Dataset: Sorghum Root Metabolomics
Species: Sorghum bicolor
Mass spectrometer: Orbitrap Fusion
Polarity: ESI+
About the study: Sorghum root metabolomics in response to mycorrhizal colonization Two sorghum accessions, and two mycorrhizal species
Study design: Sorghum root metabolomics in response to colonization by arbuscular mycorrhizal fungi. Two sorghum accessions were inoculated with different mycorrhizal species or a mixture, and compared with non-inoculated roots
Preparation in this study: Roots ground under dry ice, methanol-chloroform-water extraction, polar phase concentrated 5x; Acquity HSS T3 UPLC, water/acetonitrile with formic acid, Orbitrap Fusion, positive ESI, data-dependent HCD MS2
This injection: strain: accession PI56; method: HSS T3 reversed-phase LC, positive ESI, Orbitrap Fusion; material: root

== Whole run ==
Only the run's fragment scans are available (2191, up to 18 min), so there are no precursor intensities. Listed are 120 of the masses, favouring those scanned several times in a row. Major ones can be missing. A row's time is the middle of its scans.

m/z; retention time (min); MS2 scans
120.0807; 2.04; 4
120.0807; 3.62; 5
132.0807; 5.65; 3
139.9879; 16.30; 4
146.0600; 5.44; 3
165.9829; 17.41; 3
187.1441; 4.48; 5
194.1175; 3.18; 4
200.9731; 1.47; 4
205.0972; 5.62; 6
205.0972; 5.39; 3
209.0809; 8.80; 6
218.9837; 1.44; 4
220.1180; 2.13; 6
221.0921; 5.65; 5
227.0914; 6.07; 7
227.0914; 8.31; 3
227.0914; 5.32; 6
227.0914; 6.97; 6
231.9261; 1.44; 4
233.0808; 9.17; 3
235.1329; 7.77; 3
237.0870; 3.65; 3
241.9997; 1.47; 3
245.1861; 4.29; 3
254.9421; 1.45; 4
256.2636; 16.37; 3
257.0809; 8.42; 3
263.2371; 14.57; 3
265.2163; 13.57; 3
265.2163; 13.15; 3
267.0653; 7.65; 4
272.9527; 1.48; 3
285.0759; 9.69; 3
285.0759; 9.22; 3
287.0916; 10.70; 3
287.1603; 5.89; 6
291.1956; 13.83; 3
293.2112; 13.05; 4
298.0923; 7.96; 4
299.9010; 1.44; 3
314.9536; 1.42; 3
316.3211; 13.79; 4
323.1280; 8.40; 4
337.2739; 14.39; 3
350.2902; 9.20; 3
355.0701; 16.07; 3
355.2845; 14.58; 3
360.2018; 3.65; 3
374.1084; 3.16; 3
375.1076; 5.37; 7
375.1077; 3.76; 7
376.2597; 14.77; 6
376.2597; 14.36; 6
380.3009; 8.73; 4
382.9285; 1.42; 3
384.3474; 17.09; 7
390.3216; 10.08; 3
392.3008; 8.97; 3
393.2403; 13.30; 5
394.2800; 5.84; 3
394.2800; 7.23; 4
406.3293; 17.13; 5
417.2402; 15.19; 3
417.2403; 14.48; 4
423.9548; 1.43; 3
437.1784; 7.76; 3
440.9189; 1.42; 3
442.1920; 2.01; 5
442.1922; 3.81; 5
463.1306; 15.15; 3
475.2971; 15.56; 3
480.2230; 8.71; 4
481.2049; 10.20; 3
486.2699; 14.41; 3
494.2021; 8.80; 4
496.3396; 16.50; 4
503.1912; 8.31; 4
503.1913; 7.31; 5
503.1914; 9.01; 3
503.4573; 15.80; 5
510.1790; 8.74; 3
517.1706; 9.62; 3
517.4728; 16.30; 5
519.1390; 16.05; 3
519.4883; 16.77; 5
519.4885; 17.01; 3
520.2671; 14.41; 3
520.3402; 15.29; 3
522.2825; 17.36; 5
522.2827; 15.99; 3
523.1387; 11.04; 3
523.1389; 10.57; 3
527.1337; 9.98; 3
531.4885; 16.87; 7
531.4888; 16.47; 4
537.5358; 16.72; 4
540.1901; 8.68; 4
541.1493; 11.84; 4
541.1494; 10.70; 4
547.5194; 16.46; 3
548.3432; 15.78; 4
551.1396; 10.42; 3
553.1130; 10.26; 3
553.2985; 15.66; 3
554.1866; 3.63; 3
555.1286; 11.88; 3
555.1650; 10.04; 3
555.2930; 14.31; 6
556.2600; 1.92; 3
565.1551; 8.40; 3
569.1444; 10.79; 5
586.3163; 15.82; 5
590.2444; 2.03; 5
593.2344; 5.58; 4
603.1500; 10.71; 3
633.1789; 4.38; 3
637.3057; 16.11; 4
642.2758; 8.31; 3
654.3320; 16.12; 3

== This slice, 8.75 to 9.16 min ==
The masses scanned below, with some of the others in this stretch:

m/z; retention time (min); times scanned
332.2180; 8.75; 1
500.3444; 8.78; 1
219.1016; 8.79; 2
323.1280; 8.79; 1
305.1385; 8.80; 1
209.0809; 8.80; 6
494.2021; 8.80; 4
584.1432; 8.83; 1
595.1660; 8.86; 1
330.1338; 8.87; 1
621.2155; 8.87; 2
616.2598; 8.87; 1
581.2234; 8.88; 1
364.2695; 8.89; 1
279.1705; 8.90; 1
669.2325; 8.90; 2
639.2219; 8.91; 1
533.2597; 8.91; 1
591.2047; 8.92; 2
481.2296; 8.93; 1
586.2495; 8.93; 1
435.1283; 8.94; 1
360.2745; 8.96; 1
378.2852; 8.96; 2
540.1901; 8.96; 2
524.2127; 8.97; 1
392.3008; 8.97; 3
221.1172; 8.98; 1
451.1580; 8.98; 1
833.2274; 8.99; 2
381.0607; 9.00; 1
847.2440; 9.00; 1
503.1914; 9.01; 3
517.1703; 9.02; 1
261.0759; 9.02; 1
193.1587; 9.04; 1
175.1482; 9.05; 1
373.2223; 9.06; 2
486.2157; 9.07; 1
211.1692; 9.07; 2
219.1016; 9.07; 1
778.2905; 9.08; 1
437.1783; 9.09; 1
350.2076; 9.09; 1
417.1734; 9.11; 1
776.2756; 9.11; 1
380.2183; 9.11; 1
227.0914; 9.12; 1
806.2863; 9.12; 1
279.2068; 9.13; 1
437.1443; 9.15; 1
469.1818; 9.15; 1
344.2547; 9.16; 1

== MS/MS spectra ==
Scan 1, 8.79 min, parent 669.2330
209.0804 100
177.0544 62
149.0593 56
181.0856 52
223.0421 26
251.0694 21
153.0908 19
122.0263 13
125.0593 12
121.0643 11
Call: Small ions: 153.0908 C9H13O2+, 125.0593 C7H9O2+, 121.0643 C8H9O+.

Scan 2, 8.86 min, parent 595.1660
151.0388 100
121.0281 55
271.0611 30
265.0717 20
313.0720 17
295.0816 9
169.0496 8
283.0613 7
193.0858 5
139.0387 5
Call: Composition C27H31O15+; not identified further.
Peak assignments:
- 121.0281 C7H5O2+
- 139.0387 C7H7O3+
- 151.0388 C8H7O3+
- 169.0496 C8H9O4+
- 193.0858 C11H13O3+

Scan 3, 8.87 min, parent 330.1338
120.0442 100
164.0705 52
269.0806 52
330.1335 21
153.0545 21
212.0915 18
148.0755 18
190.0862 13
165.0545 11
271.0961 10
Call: Ion C18H20NO5+, likely [M+H]+ of C18H19NO5; structure open.
Peak assignments:
- 120.0442 C7H6NO+
- 148.0755 C9H10NO+
- 153.0545 C8H9O3+
- 164.0705 C9H10NO2+
- 165.0545 C9H9O3+
- 190.0862 C11H12NO2+
- 212.0915 C10H14NO4+
- 269.0806 C16H13O4+ (loss of C2H7NO)
- 271.0961 C16H15O4+ (loss of C2H5NO)
- 330.1335 C18H20NO5+ (precursor)

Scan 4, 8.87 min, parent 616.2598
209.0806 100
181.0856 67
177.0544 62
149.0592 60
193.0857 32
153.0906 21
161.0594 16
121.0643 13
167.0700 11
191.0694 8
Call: Tentatively COc1cc(C=CCO)cc(OC)c1OC(CO)C(O)c1cc(OC)c(OC2OC(CO)C(O)C(O)C2O)c(OC)c1 or a related isomer (C28H38O14, [M+NH4]+). Likely class: Lignan glycosides.
Peak assignments:
- 121.0643 C8H9O+
- 149.0592 C9H9O2+
- 153.0906 C9H13O2+
- 161.0594 C10H9O2+
- 167.0700 C9H11O3+
- 177.0544 C10H9O3+
- 181.0856 C10H13O3+
- 191.0694 C11H11O3+
- 193.0857 C11H13O3+
- 209.0806 C11H13O4+
Chance of each structure for C28H38O14 [M+NH4]+:
- COc1cc(C=CCO)cc(OC)c1OC(CO)C(O)c1cc(OC)c(OC2OC(CO)C(O)C(O)C2O)c(OC)c1 (11%)
- COc1cc(C(O)C(COC2OC(CO)C(O)C(O)C2O)Oc2c(OC)cc(C=CCO)cc2OC)cc(OC)c1O (9%)
- COc1cc(C(O)C(CO)Oc2c(OC)cc(C=CCOC3OC(CO)C(O)C(O)C3O)cc2OC)cc(OC)c1O (4%)
- COc1cc(C(O)C(COC2C(O)OC(CO)C(O)C2O)Oc2c(OC)cc(C=CCO)cc2OC)cc(OC)c1O (3%)
- other (73%)

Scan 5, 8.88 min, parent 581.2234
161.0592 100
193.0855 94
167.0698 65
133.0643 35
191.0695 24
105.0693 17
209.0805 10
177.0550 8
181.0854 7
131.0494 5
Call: Appears at about the same time as scan 4, and the two masses fit one molecule, C28H38O14, as [M+NH4]+ there and [M+H-H2O]+ here. That would make the ion C28H37O13+.
Peak assignments:
- 105.0693 C8H9+
- 131.0494 C9H7O+
- 133.0643 C9H9O+
- 161.0592 C10H9O2+
- 167.0698 C9H11O3+
- 177.0550 C10H9O3+
- 181.0854 C10H13O3+
- 191.0695 C11H11O3+
- 193.0855 C11H13O3+
- 209.0805 C11H13O4+

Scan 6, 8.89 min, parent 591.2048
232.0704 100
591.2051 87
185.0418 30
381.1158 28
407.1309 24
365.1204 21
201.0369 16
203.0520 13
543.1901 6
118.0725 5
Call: Ion C27H36NaO13+, likely [M+Na]+ of C27H36O13; structure open.
Peak assignments:
- 185.0418 C6H10NaO5+
- 201.0369 C6H10NaO6+
- 203.0520 C6H12NaO6+
- 232.0704 C11H13NaO4+•
- 365.1204 C16H22NaO8+
- 381.1158 C18H21O9+
- 407.1309 C18H24NaO9+
- 591.2051 C27H36NaO13+ (precursor)
Chance of each structure for C27H36O13 [M+Na]+:
- Guaiacylglycerol beta-sinapyl ether 7-O-glucoside, COc1cc(C(OC2OC(CO)C(O)C(O)C2O)C(CO)Oc2c(OC)cc(C=CCO)cc2OC)ccc1O (11%)
- COc1cc(C(O)C(COC2OC(CO)C(O)C(O)C2O)Oc2c(OC)cc(C=CCO)cc2OC)ccc1O (7%)
- Citrusin B, COc1cc(C(O)C(CO)Oc2c(OC)cc(C=CCO)cc2OC)ccc1OC1OC(CO)C(O)C(O)C1O (6%)
- other (76%)

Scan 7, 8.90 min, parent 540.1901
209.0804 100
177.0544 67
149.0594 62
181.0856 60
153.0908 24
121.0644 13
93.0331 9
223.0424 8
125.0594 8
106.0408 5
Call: Small ions: 153.0908 C9H13O2+, 125.0594 C7H9O2+, 121.0644 C8H9O+, 93.0331 C6H5O+. Ranked ion formulas (unconfirmed): C19H35NNaO15+, score 0.27.

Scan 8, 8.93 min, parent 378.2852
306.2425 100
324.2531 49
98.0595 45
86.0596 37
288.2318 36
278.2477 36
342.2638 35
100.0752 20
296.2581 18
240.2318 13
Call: Composition C19H40NO6+; not identified further.
Peak assignments:
- 86.0596 C4H8NO+
- 98.0595 C5H8NO+
- 100.0752 C5H10NO+
- 240.2318 C15H30NO+
- 278.2477 C18H32NO+
- 288.2318 C19H30NO+
- 296.2581 C18H34NO2+
- 306.2425 C19H32NO2+
- 324.2531 C19H34NO3+ (loss of 3 H2O)
- 342.2638 C19H36NO4+ (loss of 2 H2O)

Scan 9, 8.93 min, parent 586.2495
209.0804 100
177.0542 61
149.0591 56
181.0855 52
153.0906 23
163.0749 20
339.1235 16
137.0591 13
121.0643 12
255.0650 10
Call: Appears at about the same time as scan 6, and together they fit one molecule, C27H36O13, as [M+Na]+ there and [M+NH4]+ here. Tentatively Citrusin B, COc1cc(C(O)C(CO)Oc2c(OC)cc(C=CCO)cc2OC)ccc1OC1OC(CO)C(O)C(O)C1O or a related isomer (C27H36O13, [M+NH4]+).
Peak assignments:
- 121.0643 C8H9O+
- 137.0591 C8H9O2+
- 149.0591 C9H9O2+
- 153.0906 C9H13O2+
- 163.0749 C10H11O2+
- 177.0542 C10H9O3+
- 181.0855 C10H13O3+
- 209.0804 C11H13O4+
- 255.0650 C15H11O4+
Chance of each structure for C27H36O13 [M+NH4]+:
- Citrusin B, COc1cc(C(O)C(CO)Oc2c(OC)cc(C=CCO)cc2OC)ccc1OC1OC(CO)C(O)C(O)C1O (30%)
- Guaiacylglycerol beta-sinapyl ether 7-O-glucoside, COc1cc(C(OC2OC(CO)C(O)C(O)C2O)C(CO)Oc2c(OC)cc(C=CCO)cc2OC)ccc1O (11%)
- COc1cc(C(O)C(CO)Oc2c(OC)cc(C=CCOC3OC(CO)C(O)C(O)C3O)cc2OC)ccc1O (3%)
- other (56%)

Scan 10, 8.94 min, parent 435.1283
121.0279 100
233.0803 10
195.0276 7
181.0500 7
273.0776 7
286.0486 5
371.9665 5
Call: Composition C21H23O10+; not identified further.
Peak assignments:
- 121.0279 C7H5O2+
- 195.0276 C9H7O5+
- 233.0803 C13H13O4+

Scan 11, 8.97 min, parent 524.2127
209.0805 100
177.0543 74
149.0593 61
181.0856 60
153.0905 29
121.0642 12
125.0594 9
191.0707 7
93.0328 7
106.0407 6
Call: Ion C25H34NO11+, likely [M+NH4]+ of C25H30O11; structure open.
Peak assignments:
- 93.0328 C6H5O+
- 121.0642 C8H9O+
- 125.0594 C7H9O2+
- 149.0593 C9H9O2+
- 153.0905 C9H13O2+
- 177.0543 C10H9O3+
- 181.0856 C10H13O3+
- 209.0805 C11H13O4+

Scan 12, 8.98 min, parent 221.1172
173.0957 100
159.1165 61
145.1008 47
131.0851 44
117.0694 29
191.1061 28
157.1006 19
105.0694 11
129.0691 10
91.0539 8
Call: Ion C13H17O3+, likely [M+H]+ of C13H16O3; structure open.
Peak assignments:
- 91.0539 C7H7+
- 105.0694 C8H9+
- 117.0694 C9H9+
- 129.0691 C10H9+ (loss of C3H8O3)
- 131.0851 C10H11+ (loss of C3H6O3)
- 145.1008 C11H13+ (loss of C2H4O3)
- 157.1006 C12H13+ (loss of CH2O2 + H2O)
- 159.1165 C12H15+ (loss of CH2O3)
- 173.0957 C12H13O+ (loss of CH4O2)
- 191.1061 C12H15O2+ (loss of CH2O)

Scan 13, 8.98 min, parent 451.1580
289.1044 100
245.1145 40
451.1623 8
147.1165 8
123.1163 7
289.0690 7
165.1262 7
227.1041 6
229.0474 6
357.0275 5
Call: Ion C20H28NaO10+, likely [M+Na]+ of C20H28O10; structure open.
Peak assignments:
- 123.1163 C9H15+
- 147.1165 C11H15+
- 165.1262 C11H17O+
- 227.1041 C13H16NaO2+
- 245.1145 C13H18NaO3+
- 289.1044 C14H18NaO5+

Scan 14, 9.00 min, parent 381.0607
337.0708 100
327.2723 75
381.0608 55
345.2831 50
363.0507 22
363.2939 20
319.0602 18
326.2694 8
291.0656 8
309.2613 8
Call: Precursor loses CO2 to 337.0708.

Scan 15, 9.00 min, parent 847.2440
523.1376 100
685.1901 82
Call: Precursor loses C6H10O5 to 685.1901, C12H20O10 to 523.1376.

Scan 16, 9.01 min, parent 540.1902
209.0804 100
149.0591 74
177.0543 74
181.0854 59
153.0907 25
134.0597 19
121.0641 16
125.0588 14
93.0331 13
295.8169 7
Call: Small ions: 153.0907 C9H13O2+, 121.0641 C8H9O+, 93.0331 C6H5O+.

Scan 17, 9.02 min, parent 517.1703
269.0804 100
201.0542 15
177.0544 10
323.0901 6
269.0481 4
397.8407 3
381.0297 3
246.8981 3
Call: Tentative composition C26H29O11+.
Peak assignments:
- 177.0544 C10H9O3+
- 201.0542 C12H9O3+
- 269.0804 C16H13O4+
- 323.0901 C19H15O5+

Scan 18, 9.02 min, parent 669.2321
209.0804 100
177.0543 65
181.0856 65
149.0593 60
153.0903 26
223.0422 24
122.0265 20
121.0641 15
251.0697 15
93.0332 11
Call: Small ions: 121.0641 C8H9O+, 93.0332 C6H5O+.

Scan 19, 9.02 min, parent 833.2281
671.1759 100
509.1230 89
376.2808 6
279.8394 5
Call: Tentative composition C42H41O18+. A better scan would help confirm this.

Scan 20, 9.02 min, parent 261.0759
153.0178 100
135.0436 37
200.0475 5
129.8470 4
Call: Ion C14H13O5+, likely [M+H]+ of C14H12O5; structure open.
Peak assignments:
- 135.0436 C8H7O2+
- 153.0178 C7H5O4+
Chance of each structure for C14H12O5 [M+H]+:
- (3-methoxyphenyl)-(2,4,6-trihydroxyphenyl)methanone, COc1cccc(C(=O)c2c(O)cc(O)cc2O)c1 (37%)
- (4-methoxyphenyl)-(2,4,6-trihydroxyphenyl)methanone, COc1ccc(C(=O)c2c(O)cc(O)cc2O)cc1 (6%)
- other (57%)

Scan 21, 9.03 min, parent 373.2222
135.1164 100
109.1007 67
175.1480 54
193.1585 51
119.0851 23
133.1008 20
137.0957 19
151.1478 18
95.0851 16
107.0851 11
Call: Ion C19H33O7+, likely [M+H]+ of C19H32O7; structure open.
Peak assignments:
- 95.0851 C7H11+
- 107.0851 C8H11+
- 109.1007 C8H13+
- 119.0851 C9H11+
- 133.1008 C10H13+
- 135.1164 C10H15+
- 137.0957 C9H13O+
- 151.1478 C11H19+
- 175.1480 C13H19+
- 193.1585 C13H21O+
Chance of each structure for C19H32O7 [M+H]+:
- CC1=CC(=O)CC(C)(C)C1CCC(C)OC1OC(CO)C(O)C(O)C1O (12%)
- other (88%)

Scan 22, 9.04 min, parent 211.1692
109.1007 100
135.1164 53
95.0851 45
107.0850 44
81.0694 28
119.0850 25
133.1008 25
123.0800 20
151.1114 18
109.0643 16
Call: Composition C13H23O2+; not identified further.
Peak assignments:
- 81.0694 C6H9+
- 95.0851 C7H11+
- 107.0850 C8H11+
- 109.0643 C7H9O+
- 109.1007 C8H13+
- 123.0800 C8H11O+ (loss of C5H12O)
- 133.1008 C10H13+
- 135.1164 C10H15+ (loss of C3H8O2)
- 151.1114 C10H15O+ (loss of C3H8O)

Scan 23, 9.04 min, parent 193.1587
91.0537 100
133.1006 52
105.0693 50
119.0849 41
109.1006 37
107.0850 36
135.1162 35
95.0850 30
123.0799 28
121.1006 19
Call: Composition C13H21O+; not identified further.
Peak assignments:
- 91.0537 C7H7+
- 95.0850 C7H11+ (loss of C6H10O)
- 105.0693 C8H9+ (loss of C5H12O)
- 107.0850 C8H11+ (loss of C5H10O)
- 109.1006 C8H13+ (loss of C5H8O)
- 119.0849 C9H11+ (loss of C4H10O)
- 121.1006 C9H13+ (loss of C4H8O)
- 123.0799 C8H11O+ (loss of C5H10)
- 133.1006 C10H13+ (loss of C3H8O)
- 135.1162 C10H15+ (loss of C3H6O)

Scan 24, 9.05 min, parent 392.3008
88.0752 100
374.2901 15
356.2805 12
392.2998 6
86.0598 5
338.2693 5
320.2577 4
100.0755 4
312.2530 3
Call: Ion C20H42NO6+, likely [M+H]+ of C20H41NO6; structure open.
Peak assignments:
- 86.0598 C4H8NO+
- 88.0752 C4H10NO+
- 320.2577 C20H34NO2+
- 392.2998 C20H42NO6+ (precursor)

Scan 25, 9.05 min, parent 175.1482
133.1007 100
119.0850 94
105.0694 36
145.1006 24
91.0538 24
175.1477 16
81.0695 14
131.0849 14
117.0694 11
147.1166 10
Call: Composition C13H19+; not identified further.
Peak assignments:
- 81.0695 C6H9+ (loss of C7H10)
- 91.0538 C7H7+ (loss of C6H12)
- 105.0694 C8H9+ (loss of C5H10)
- 117.0694 C9H9+ (loss of C4H10)
- 119.0850 C9H11+ (loss of C4H8)
- 131.0849 C10H11+ (loss of C3H8)
- 133.1007 C10H13+ (loss of C3H6)
- 145.1006 C11H13+ (loss of C2H6)
- 147.1166 C11H15+ (loss of C2H4)
- 175.1477 C13H19+ (precursor)

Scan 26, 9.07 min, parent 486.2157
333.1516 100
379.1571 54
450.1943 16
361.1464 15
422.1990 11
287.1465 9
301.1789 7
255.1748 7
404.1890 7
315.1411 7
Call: Tentative composition C23H36NO8S+.
Peak assignments:
- 301.1789 C19H25O3+
- 333.1516 C19H25O3S+
- 361.1464 C20H25O4S+
- 379.1571 C20H27O5S+
- 422.1990 C22H32NO5S+ (loss of CH2O2 + H2O)
- 450.1943 C23H32NO6S+ (loss of 2 H2O)

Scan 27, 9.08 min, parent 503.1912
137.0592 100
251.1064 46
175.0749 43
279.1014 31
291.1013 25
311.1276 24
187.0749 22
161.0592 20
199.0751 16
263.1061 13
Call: Level 2: Dehydrodiconiferyl alcohol 4-O-beta-D-glucopyranoside | C26H32O11 | [M+H-H2O]+ | COc1cc(C2Oc3c(OC)cc(C=CCO)cc3C2CO)ccc1OC1OC(CO)C(O)C(O)C1O No standard was run, so an isomer is possible.
Peak assignments:
- 137.0592 C8H9O2+
- 161.0592 C10H9O2+
- 175.0749 C11H11O2+
- 187.0749 C12H11O2+
- 199.0751 C13H11O2+
- 251.1064 C17H15O2+
- 263.1061 C18H15O2+
- 279.1014 C18H15O3+
- 291.1013 C19H15O3+
- 311.1276 C19H19O4+

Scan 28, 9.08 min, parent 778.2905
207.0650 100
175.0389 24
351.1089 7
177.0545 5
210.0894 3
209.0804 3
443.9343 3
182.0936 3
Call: Ion C37H48NO17+, likely [M+NH4]+ of C37H44O17; structure open.
Peak assignments:
- 175.0389 C10H7O3+
- 177.0545 C10H9O3+
- 207.0650 C11H11O4+

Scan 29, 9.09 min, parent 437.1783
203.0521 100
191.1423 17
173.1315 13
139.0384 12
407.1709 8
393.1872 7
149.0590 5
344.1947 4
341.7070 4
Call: Ion C20H30NaO9+, likely [M+Na]+ of C20H30O9; structure open.
Peak assignments:
- 139.0384 C7H7O3+
- 149.0590 C9H9O2+
- 173.1315 C13H17+
- 191.1423 C13H19O+
- 203.0521 C6H12NaO6+
- 393.1872 C19H30NaO7+ (loss of CO2)

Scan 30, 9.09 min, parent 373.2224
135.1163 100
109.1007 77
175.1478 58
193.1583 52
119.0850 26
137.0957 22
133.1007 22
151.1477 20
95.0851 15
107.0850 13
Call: Ion C19H33O7+, likely [M+H]+ of C19H32O7; structure open. Likely class: Fatty Acyls.
Peak assignments:
- 95.0851 C7H11+
- 107.0850 C8H11+
- 109.1007 C8H13+
- 119.0850 C9H11+
- 133.1007 C10H13+
- 135.1163 C10H15+
- 137.0957 C9H13O+
- 151.1477 C11H19+
- 175.1478 C13H19+
- 193.1583 C13H21O+
Chance of each structure for C19H32O7 [M+H]+:
- CC1=CC(=O)CC(C)(C)C1CCC(C)OC1OC(CO)C(O)C(O)C1O (12%)
- other (88%)

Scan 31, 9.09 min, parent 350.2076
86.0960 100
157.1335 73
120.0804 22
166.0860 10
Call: Likely Ile-Ala-Phe, CCC(C)C(N)C(=O)NC(C)C(=O)NC(Cc1ccccc1)C(=O)O or a close isomer (C18H27N3O4, [M+H]+). Likely class: Polypeptides.
Peak assignments:
- 86.0960 C5H12N+
- 120.0804 C8H10N+
- 157.1335 C8H17N2O+
- 166.0860 C9H12NO2+

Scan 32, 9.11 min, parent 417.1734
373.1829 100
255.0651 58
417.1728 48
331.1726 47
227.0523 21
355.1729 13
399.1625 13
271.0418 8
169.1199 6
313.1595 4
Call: Ion C17H30NaO10+, likely [M+Na]+ of C17H30O10; structure open. Likely class: Fatty Acyls.
Peak assignments:
- 169.1199 C8H18NaO2+
- 227.0523 C8H12NaO6+
- 271.0418 C9H12NaO8+
- 331.1726 C14H28NaO7+ (loss of C3H2O3)
- 373.1829 C16H30NaO8+ (loss of CO2)
- 417.1728 C17H30NaO10+ (precursor)

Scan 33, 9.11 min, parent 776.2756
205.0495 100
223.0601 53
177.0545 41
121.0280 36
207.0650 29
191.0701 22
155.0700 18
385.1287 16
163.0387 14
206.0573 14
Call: Ion C37H46NO17+, likely [M+NH4]+ of C37H42O17; structure open.
Peak assignments:
- 121.0280 C7H5O2+
- 155.0700 C8H11O3+
- 163.0387 C9H7O3+
- 177.0545 C10H9O3+
- 191.0701 C11H11O3+
- 205.0495 C11H9O4+
- 206.0573 C11H10O4+•
- 207.0650 C11H11O4+
- 223.0601 C11H11O5+
- 385.1287 C24H19NO4+•

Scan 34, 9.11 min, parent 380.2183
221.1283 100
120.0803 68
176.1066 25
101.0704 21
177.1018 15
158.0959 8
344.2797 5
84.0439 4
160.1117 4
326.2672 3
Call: Tentatively Thr-Phe-Leu, CC(C)CC(NC(=O)C(Cc1ccccc1)NC(=O)C(N)C(C)O)C(=O)O or a related isomer (C19H29N3O5, [M+H]+). Likely class: Polypeptides.
Peak assignments:
- 101.0704 C4H9N2O+
- 120.0803 C8H10N+
- 158.0959 C11H12N+
- 176.1066 C11H14NO+
- 177.1018 C10H13N2O+
- 221.1283 C12H17N2O2+
Chance of each structure for C19H29N3O5 [M+H]+:
- Thr-Phe-Leu, CC(C)CC(NC(=O)C(Cc1ccccc1)NC(=O)C(N)C(C)O)C(=O)O (22%)
- Thr-Phe-Ile, CCC(C)C(NC(=O)C(Cc1ccccc1)NC(=O)C(N)C(C)O)C(=O)O (9%)
- other (69%)

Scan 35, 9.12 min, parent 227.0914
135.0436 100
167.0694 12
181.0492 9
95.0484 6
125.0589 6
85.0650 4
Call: Ion C11H15O5+, likely [M+H]+ of C11H14O5; structure open.
Peak assignments:
- 85.0650 C5H9O+
- 95.0484 C6H7O+
- 125.0589 C7H9O2+
- 135.0436 C8H7O2+ (loss of C3H8O3)
- 167.0694 C9H11O3+ (loss of C2H4O2)
- 181.0492 C9H9O4+ (loss of C2H6O)

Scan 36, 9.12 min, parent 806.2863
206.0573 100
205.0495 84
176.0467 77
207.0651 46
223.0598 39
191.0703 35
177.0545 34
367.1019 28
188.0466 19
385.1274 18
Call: Tentative composition C38H48NO18+.
Peak assignments:
- 176.0467 C10H8O3+•
- 177.0545 C10H9O3+
- 188.0466 C11H8O3+•
- 191.0703 C11H11O3+
- 205.0495 C11H9O4+
- 206.0573 C11H10O4+•
- 207.0651 C11H11O4+
- 223.0598 C11H11O5+
- 367.1019 C17H19O9+
- 385.1274 C21H21O7+

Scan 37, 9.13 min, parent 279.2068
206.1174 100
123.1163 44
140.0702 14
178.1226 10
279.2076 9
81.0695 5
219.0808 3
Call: Ion C16H27N2O2+, likely [M+H]+ of C16H26N2O2; structure open.
Peak assignments:
- 81.0695 C6H9+
- 123.1163 C9H15+
- 140.0702 C7H10NO2+
- 178.1226 C11H16NO+
- 206.1174 C12H16NO2+ (loss of C4H11N)
- 279.2076 C16H27N2O2+ (precursor)

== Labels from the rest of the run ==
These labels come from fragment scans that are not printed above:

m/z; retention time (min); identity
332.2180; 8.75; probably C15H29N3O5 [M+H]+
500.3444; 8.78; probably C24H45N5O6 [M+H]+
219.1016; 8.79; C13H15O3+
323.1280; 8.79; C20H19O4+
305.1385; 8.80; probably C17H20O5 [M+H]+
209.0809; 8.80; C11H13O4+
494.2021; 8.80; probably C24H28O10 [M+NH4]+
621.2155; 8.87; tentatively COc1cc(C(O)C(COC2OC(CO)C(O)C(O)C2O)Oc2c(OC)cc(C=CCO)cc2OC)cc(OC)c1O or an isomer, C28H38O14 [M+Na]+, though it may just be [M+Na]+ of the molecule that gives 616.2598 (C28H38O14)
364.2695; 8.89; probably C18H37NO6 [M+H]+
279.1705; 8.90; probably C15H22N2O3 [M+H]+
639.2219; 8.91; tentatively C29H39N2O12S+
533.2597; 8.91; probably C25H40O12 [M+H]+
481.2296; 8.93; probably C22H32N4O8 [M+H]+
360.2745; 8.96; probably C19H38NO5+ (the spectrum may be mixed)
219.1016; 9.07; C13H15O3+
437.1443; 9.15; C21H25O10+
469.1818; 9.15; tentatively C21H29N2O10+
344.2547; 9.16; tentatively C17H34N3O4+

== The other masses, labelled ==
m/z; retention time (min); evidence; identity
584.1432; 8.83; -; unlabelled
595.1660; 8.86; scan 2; C27H31O15+
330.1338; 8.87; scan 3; probably C18H19NO5 [M+H]+
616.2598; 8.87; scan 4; tentatively COc1cc(C=CCO)cc(OC)c1OC(CO)C(O)c1cc(OC)c(OC2OC(CO)C(O)C(O)C2O)c(OC)c1 or an isomer, C28H38O14 [M+NH4]+
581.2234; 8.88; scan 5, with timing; probably [M+H-H2O]+ of the molecule that gives 616.2598 (C28H38O14)
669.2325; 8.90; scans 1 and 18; unlabelled
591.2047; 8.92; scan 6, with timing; probably [M+Na]+ of the molecule that gives 586.2495 (tentatively Citrusin B or an isomer)
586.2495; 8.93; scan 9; tentatively Citrusin B or an isomer, C27H36O13 [M+NH4]+
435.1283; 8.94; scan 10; C21H23O10+
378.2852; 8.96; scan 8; C19H40NO6+
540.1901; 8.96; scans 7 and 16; unlabelled
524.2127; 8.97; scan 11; probably C25H30O11 [M+NH4]+
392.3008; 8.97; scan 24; probably C20H41NO6 [M+H]+
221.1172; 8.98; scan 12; probably C13H16O3 [M+H]+
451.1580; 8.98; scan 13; probably C20H28O10 [M+Na]+
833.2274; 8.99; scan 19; tentatively C42H41O18+
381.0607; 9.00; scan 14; unlabelled
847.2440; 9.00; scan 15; unlabelled
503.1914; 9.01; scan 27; putatively Dehydrodiconiferyl alcohol 4-O-beta-D-glucopyranoside or an isomer, C26H32O11 [M+H-H2O]+
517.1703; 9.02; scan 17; tentatively C26H29O11+
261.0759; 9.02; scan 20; probably C14H12O5 [M+H]+
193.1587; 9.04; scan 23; C13H21O+
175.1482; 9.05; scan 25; C13H19+
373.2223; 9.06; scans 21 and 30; probably C19H32O7 [M+H]+
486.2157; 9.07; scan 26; tentatively C23H36NO8S+
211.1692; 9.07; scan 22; C13H23O2+
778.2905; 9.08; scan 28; probably C37H44O17 [M+NH4]+
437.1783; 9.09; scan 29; probably C20H30O9 [M+Na]+
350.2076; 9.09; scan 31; likely Ile-Ala-Phe or an isomer, C18H27N3O4 [M+H]+
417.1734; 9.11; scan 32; probably C17H30O10 [M+Na]+
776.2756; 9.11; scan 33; probably C37H42O17 [M+NH4]+
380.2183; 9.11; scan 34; tentatively Thr-Phe-Leu or an isomer, C19H29N3O5 [M+H]+
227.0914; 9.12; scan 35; probably C11H14O5 [M+H]+
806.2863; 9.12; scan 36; tentatively C38H48NO18+
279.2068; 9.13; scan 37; probably C16H26N2O2 [M+H]+

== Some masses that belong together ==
- At 8.87 min, 2 masses probably come from one molecule, tentatively COc1cc(C=CCO)cc(OC)c1OC(CO)C(O)c1cc(OC)c(OC2OC(CO)C(O)C(O)C2O)c(OC)c1 or an isomer (C28H38O14): 616.2598 [M+NH4]+ and 581.2234 [M+H-H2O]+.
- At 8.93 min, 2 masses probably come from one molecule, tentatively Citrusin B or an isomer (C27H36O13): 586.2495 [M+NH4]+ and 591.2047 [M+Na]+.